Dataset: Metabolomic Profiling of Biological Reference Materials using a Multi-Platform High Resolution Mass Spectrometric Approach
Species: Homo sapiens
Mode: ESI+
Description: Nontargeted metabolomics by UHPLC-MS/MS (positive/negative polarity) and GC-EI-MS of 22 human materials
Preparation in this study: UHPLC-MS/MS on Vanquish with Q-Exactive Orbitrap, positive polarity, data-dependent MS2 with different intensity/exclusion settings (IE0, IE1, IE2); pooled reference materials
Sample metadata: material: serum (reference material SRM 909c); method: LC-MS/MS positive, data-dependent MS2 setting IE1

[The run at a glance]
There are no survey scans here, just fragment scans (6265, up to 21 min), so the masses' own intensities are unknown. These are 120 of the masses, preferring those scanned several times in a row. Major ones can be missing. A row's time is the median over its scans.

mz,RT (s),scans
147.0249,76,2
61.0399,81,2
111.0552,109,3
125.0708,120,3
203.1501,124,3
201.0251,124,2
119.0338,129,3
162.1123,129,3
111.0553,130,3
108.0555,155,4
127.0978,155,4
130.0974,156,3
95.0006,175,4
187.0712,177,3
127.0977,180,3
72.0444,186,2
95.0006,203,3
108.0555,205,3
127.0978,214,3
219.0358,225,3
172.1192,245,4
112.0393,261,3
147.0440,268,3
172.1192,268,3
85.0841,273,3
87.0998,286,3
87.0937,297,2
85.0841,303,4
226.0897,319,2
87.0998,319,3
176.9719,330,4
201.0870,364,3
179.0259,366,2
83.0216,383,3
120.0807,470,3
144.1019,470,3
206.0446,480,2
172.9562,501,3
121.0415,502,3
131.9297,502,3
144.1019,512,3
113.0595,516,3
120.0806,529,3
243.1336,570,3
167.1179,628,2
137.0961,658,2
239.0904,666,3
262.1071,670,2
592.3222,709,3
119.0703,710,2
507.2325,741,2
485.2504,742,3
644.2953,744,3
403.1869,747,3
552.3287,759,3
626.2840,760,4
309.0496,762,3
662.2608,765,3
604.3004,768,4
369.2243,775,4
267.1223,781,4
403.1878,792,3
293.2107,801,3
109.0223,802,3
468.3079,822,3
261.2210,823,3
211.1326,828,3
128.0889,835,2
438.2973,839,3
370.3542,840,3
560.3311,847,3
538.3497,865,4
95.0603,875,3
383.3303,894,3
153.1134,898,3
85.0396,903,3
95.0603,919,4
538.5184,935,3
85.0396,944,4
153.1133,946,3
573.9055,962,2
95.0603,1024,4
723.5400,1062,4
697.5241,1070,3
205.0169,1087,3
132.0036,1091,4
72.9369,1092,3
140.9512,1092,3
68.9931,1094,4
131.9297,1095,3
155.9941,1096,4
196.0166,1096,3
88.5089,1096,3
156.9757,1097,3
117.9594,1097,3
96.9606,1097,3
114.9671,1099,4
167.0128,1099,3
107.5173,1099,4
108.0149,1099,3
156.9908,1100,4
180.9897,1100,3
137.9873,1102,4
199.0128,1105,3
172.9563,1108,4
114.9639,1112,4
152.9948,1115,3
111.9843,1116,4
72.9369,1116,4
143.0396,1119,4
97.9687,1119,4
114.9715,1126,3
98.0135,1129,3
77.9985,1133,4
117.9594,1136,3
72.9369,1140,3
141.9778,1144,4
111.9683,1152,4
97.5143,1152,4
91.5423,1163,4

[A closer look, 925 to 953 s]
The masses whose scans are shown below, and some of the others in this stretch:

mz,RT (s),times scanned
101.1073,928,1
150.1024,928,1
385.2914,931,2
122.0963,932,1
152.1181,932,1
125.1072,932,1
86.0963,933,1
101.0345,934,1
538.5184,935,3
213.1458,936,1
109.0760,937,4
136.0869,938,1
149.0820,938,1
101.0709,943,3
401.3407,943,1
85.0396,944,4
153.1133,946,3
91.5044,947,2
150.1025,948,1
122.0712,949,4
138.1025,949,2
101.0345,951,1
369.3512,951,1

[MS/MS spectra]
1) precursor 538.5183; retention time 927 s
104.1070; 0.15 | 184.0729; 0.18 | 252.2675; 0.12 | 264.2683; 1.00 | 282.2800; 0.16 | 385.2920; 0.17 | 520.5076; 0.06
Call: Fragments are those of a ceramide. Mass fits Cer 18:1;O2/16:0, C34H67NO3, as [M+H]+.
Fragment ions: 264.2683 C18H34N+; 282.2800 C18H36NO+; 520.5076 C34H66NO2+ loss of H2O

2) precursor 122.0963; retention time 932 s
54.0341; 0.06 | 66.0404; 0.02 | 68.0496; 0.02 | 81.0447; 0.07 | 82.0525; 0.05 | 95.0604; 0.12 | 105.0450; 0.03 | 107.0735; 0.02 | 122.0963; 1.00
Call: Likely formula C8H11N ([M+H]+, ion C8H12N+).

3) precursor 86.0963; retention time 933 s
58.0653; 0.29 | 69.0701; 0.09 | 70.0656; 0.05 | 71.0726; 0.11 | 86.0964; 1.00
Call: Likely formula C5H11N ([M+H]+, ion C5H12N+). Confidence 0.91.
Fragment ions: 58.0653 C3H8N+ loss of C2H4; 69.0701 C5H9+ loss of NH3; 70.0656 C4H8N+ loss of CH4; 86.0964 C5H12N+ precursor
Chance of each structure for C5H11N [M+H]+: 2-ethyl-3-methylaziridine, CCC1NC1C: 19%; C=[N+](C[CH2-])CC: 3%; other: 78%

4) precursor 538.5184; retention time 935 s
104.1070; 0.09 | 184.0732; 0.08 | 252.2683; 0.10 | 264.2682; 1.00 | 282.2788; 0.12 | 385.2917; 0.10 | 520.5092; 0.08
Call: [M+H]+ of Cer 18:1;O2/16:0, C34H67NO3 (rule-based lipid annotation).
Fragment ions: 252.2683 C17H34N+; 264.2682 C18H34N+; 282.2788 C18H36NO+; 520.5092 C34H66NO2+ loss of H2O

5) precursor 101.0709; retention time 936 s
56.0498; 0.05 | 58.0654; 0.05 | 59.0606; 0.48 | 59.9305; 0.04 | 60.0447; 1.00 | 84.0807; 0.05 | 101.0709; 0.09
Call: The ion is C4H9N2O+. Confidence 1.00.
Fragment ions: 56.0498 C3H6N+ loss of CH3NO; 58.0654 C3H8N+ loss of HNCO; 59.0606 C2H7N2+ loss of C2H2O; 60.0447 C2H6NO+ loss of C2H3N; 101.0709 C4H9N2O+ precursor

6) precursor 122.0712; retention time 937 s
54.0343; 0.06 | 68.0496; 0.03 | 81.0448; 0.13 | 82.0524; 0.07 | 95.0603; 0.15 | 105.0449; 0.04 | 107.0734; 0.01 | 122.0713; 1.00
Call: The ion is C6H8N3+. Confidence 1.00.
Fragment ions: 54.0343 C3H4N+ loss of C3H4N2; 68.0496 C4H6N+ loss of C2H2N2; 81.0448 C4H5N2+ loss of C2H3N; 95.0603 C5H7N2+ loss of HCN; 105.0449 C6H5N2+ loss of NH3; 122.0713 C6H8N3+ precursor

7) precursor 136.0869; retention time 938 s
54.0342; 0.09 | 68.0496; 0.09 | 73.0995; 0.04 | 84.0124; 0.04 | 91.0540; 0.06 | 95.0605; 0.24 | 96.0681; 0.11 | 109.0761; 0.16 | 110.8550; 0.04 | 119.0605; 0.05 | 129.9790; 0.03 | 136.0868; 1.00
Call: The ion is C7H10N3+. Confidence 1.00.
Fragment ions: 54.0342 C3H4N+ loss of C4H6N2; 68.0496 C4H6N+ loss of C3H4N2; 95.0605 C5H7N2+ loss of C2H3N; 109.0761 C6H9N2+ loss of HCN; 119.0605 C7H7N2+ loss of NH3; 136.0868 C7H10N3+ precursor

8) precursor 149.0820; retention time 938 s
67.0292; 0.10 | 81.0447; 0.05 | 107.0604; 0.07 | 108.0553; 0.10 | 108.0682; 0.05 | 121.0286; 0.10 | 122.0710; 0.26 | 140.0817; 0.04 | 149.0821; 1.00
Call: The ion is C7H9N4+. Confidence 1.00.
Fragment ions: 67.0292 C3H3N2+ loss of C4H6N2; 81.0447 C4H5N2+ loss of C3H4N2; 107.0604 C6H7N2+ loss of CH2N2; 108.0553 C5H6N3+ loss of C2H3N; 108.0682 C6H8N2+•; 122.0710 C6H8N3+ loss of HCN; 149.0821 C7H9N4+ precursor

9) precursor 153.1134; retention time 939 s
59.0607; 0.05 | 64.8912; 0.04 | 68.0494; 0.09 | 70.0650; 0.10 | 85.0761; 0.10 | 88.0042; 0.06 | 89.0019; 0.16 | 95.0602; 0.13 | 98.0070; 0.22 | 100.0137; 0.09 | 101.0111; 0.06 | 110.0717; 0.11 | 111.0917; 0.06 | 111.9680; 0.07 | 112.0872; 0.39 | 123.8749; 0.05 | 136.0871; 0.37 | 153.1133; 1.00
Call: The ion is C7H13N4+. Confidence 1.00.
Fragment ions: 59.0607 C2H7N2+ loss of C5H6N2; 68.0494 C4H6N+ loss of C3H7N3; 70.0650 C4H8N+ loss of C3H5N3; 85.0761 C4H9N2+ loss of C3H4N2; 95.0602 C5H7N2+ loss of C2H6N2; 110.0717 C5H8N3+ loss of C2H5N; 111.0917 C6H11N2+ loss of CH2N2; 112.0872 C5H10N3+ loss of C2H3N; 136.0871 C7H10N3+ loss of NH3; 153.1133 C7H13N4+ precursor

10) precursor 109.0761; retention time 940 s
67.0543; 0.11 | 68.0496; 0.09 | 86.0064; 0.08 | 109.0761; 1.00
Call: The ion is C6H9N2+. Confidence 1.00.
Fragment ions: 67.0543 C5H7+ loss of CH2N2; 68.0496 C4H6N+ loss of C2H3N; 109.0761 C6H9N2+ precursor

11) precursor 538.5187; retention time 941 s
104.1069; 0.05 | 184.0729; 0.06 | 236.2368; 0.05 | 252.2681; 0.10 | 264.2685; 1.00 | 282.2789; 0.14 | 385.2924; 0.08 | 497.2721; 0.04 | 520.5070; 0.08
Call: Fragments are those of a ceramide. Mass fits Cer 18:1;O2/16:0, C34H67NO3, as [M+H]+.
Fragment ions: 236.2368 C16H30N+; 252.2681 C17H34N+; 264.2685 C18H34N+; 282.2789 C18H36NO+; 520.5070 C34H66NO2+ loss of H2O

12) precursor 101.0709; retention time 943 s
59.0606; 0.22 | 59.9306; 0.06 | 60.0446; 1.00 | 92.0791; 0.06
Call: The ion is C4H9N2O+. Confidence 1.00.
Fragment ions: 59.0606 C2H7N2+ loss of C2H2O; 60.0446 C2H6NO+ loss of C2H3N

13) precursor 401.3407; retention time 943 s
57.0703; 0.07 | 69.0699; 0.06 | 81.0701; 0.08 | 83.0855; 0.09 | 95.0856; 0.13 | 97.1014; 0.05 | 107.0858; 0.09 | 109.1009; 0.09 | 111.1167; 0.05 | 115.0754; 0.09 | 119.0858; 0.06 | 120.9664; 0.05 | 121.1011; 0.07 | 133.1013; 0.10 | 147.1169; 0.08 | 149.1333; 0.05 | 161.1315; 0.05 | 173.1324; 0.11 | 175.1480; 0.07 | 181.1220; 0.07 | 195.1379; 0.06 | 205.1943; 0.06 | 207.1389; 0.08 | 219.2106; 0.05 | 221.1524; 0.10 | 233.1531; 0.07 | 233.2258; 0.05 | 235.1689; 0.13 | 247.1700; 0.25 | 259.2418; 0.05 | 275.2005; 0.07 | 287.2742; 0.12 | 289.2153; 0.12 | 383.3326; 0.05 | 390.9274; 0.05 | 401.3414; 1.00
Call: The ion is C27H45O2+. Confidence 0.98.
Fragment ions: 57.0703 C4H9+; 69.0699 C5H9+; 81.0701 C6H9+; 83.0855 C6H11+; 95.0856 C7H11+; 97.1014 C7H13+; 107.0858 C8H11+; 109.1009 C8H13+; 111.1167 C8H15+; 115.0754 C6H11O2+; 119.0858 C9H11+; 121.1011 C9H13+; 133.1013 C10H13+; 147.1169 C11H15+; 149.1333 C11H17+; 161.1315 C12H17+; 173.1324 C13H17+; 175.1480 C13H19+; 181.1220 C11H17O2+; 195.1379 C12H19O2+; 205.1943 C15H25+ loss of C12H20O2; 207.1389 C13H19O2+ loss of C14H26; 219.2106 C16H27+ loss of C11H18O2; 233.1531 C15H21O2+ loss of C12H24; 233.2258 C17H29+ loss of C10H16O2; 235.1689 C15H23O2+ loss of C12H22; 247.1700 C16H23O2+ loss of C11H22; 259.2418 C19H31+ loss of C8H14O2; 275.2005 C18H27O2+ loss of C9H18; 287.2742 C21H35+ loss of C6H10O2; 289.2153 C19H29O2+ loss of C8H16; 401.3414 C27H45O2+ precursor

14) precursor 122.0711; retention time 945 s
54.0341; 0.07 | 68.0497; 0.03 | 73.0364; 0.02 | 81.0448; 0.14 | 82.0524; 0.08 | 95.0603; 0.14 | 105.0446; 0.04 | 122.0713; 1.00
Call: The ion is C6H8N3+. Confidence 1.00.
Fragment ions: 54.0341 C3H4N+ loss of C3H4N2; 68.0497 C4H6N+ loss of C2H2N2; 81.0448 C4H5N2+ loss of C2H3N; 95.0603 C5H7N2+ loss of HCN; 105.0446 C6H5N2+ loss of NH3; 122.0713 C6H8N3+ precursor

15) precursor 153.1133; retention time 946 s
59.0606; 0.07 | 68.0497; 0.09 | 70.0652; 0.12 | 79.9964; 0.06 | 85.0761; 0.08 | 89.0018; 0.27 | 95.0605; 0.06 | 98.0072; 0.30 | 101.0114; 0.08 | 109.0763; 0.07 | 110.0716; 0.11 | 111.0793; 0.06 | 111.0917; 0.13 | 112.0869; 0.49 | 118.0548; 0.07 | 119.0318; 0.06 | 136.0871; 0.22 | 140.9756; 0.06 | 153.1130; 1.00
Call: The ion is C7H13N4+. Confidence 1.00.
Fragment ions: 59.0606 C2H7N2+ loss of C5H6N2; 68.0497 C4H6N+ loss of C3H7N3; 70.0652 C4H8N+ loss of C3H5N3; 85.0761 C4H9N2+ loss of C3H4N2; 95.0605 C5H7N2+ loss of C2H6N2; 109.0763 C6H9N2+ loss of CH4N2; 110.0716 C5H8N3+ loss of C2H5N; 111.0917 C6H11N2+ loss of CH2N2; 112.0869 C5H10N3+ loss of C2H3N; 136.0871 C7H10N3+ loss of NH3; 153.1130 C7H13N4+ precursor

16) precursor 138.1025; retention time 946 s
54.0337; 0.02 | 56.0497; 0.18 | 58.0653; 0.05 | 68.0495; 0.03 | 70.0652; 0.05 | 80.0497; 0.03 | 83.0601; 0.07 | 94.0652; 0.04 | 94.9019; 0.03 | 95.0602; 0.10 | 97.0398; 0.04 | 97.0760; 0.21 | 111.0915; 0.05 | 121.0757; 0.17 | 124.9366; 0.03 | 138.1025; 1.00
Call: The ion is C7H12N3+. Confidence 1.00.
Fragment ions: 54.0337 C3H4N+ loss of C4H8N2; 56.0497 C3H6N+ loss of C4H6N2; 58.0653 C3H8N+ loss of C4H4N2; 68.0495 C4H6N+ loss of C3H6N2; 70.0652 C4H8N+ loss of C3H4N2; 80.0497 C5H6N+ loss of C2H6N2; 83.0601 C4H7N2+ loss of C3H5N; 94.0652 C6H8N+ loss of CH4N2; 95.0602 C5H7N2+ loss of C2H5N; 97.0760 C5H9N2+ loss of C2H3N; 111.0915 C6H11N2+ loss of HCN; 121.0757 C7H9N2+ loss of NH3; 138.1025 C7H12N3+ precursor

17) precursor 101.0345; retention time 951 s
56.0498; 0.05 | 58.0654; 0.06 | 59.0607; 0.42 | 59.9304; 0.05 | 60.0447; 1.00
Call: Best ion formula, uncertain: C3H5N2O2+. Much of the strong signal is not assigned to this ion.

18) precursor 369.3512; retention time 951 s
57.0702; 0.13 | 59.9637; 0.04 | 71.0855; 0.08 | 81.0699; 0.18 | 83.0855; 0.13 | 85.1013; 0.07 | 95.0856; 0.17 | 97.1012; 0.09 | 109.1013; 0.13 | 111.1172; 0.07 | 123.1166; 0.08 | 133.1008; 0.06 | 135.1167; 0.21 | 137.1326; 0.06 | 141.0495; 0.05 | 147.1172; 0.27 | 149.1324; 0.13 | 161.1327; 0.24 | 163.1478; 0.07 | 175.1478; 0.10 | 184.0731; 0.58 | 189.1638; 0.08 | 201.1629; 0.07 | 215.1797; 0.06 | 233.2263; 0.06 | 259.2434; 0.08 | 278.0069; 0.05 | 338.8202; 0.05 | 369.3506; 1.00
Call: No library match. No formula scored well. Small ions: 163.1478 C12H19+, 161.1327 C12H17+, 149.1324 C11H17+, 147.1172 C11H15+, 137.1326 C10H17+, 135.1167 C10H15+, 133.1008 C10H13+, 123.1166 C9H15+, 111.1172 C8H15+, 109.1013 C8H13+, 97.1012 C7H13+, 95.0856 C7H11+, 85.1013 C6H13+, 83.0855 C6H11+, 81.0699 C6H9+, 71.0855 C5H11+, 57.0702 C4H9+.

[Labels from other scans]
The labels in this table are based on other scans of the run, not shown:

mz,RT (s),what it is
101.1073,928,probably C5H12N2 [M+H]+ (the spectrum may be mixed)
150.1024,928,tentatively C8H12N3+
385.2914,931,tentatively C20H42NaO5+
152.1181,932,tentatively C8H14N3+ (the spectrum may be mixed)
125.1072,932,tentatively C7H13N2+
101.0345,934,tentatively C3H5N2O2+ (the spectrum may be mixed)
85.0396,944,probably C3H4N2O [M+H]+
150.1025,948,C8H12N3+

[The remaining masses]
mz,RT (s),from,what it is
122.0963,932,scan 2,probably C8H11N [M+H]+
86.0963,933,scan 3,probably C5H11N [M+H]+
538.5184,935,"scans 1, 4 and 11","Cer 18:1;O2/16:0, C34H67NO3 [M+H]+"
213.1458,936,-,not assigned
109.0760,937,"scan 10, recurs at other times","C6H9N2+ (perhaps background, or a peak's tail)"
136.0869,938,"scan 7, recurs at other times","C7H10N3+ (perhaps background, or a peak's tail)"
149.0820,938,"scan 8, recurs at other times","C7H9N4+ (perhaps background, or a peak's tail)"
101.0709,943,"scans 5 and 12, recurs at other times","C4H9N2O+ (perhaps background, or a peak's tail)"
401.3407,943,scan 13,C27H45O2+
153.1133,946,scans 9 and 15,C7H13N4+
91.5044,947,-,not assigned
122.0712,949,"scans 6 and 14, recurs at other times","C6H8N3+ (perhaps background, or a peak's tail)"
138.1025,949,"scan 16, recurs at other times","C7H12N3+ (perhaps background, or a peak's tail)"
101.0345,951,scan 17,tentatively C3H5N2O2+ (the spectrum may be mixed)
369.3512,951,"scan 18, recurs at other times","not assigned (perhaps background, or a peak's tail)"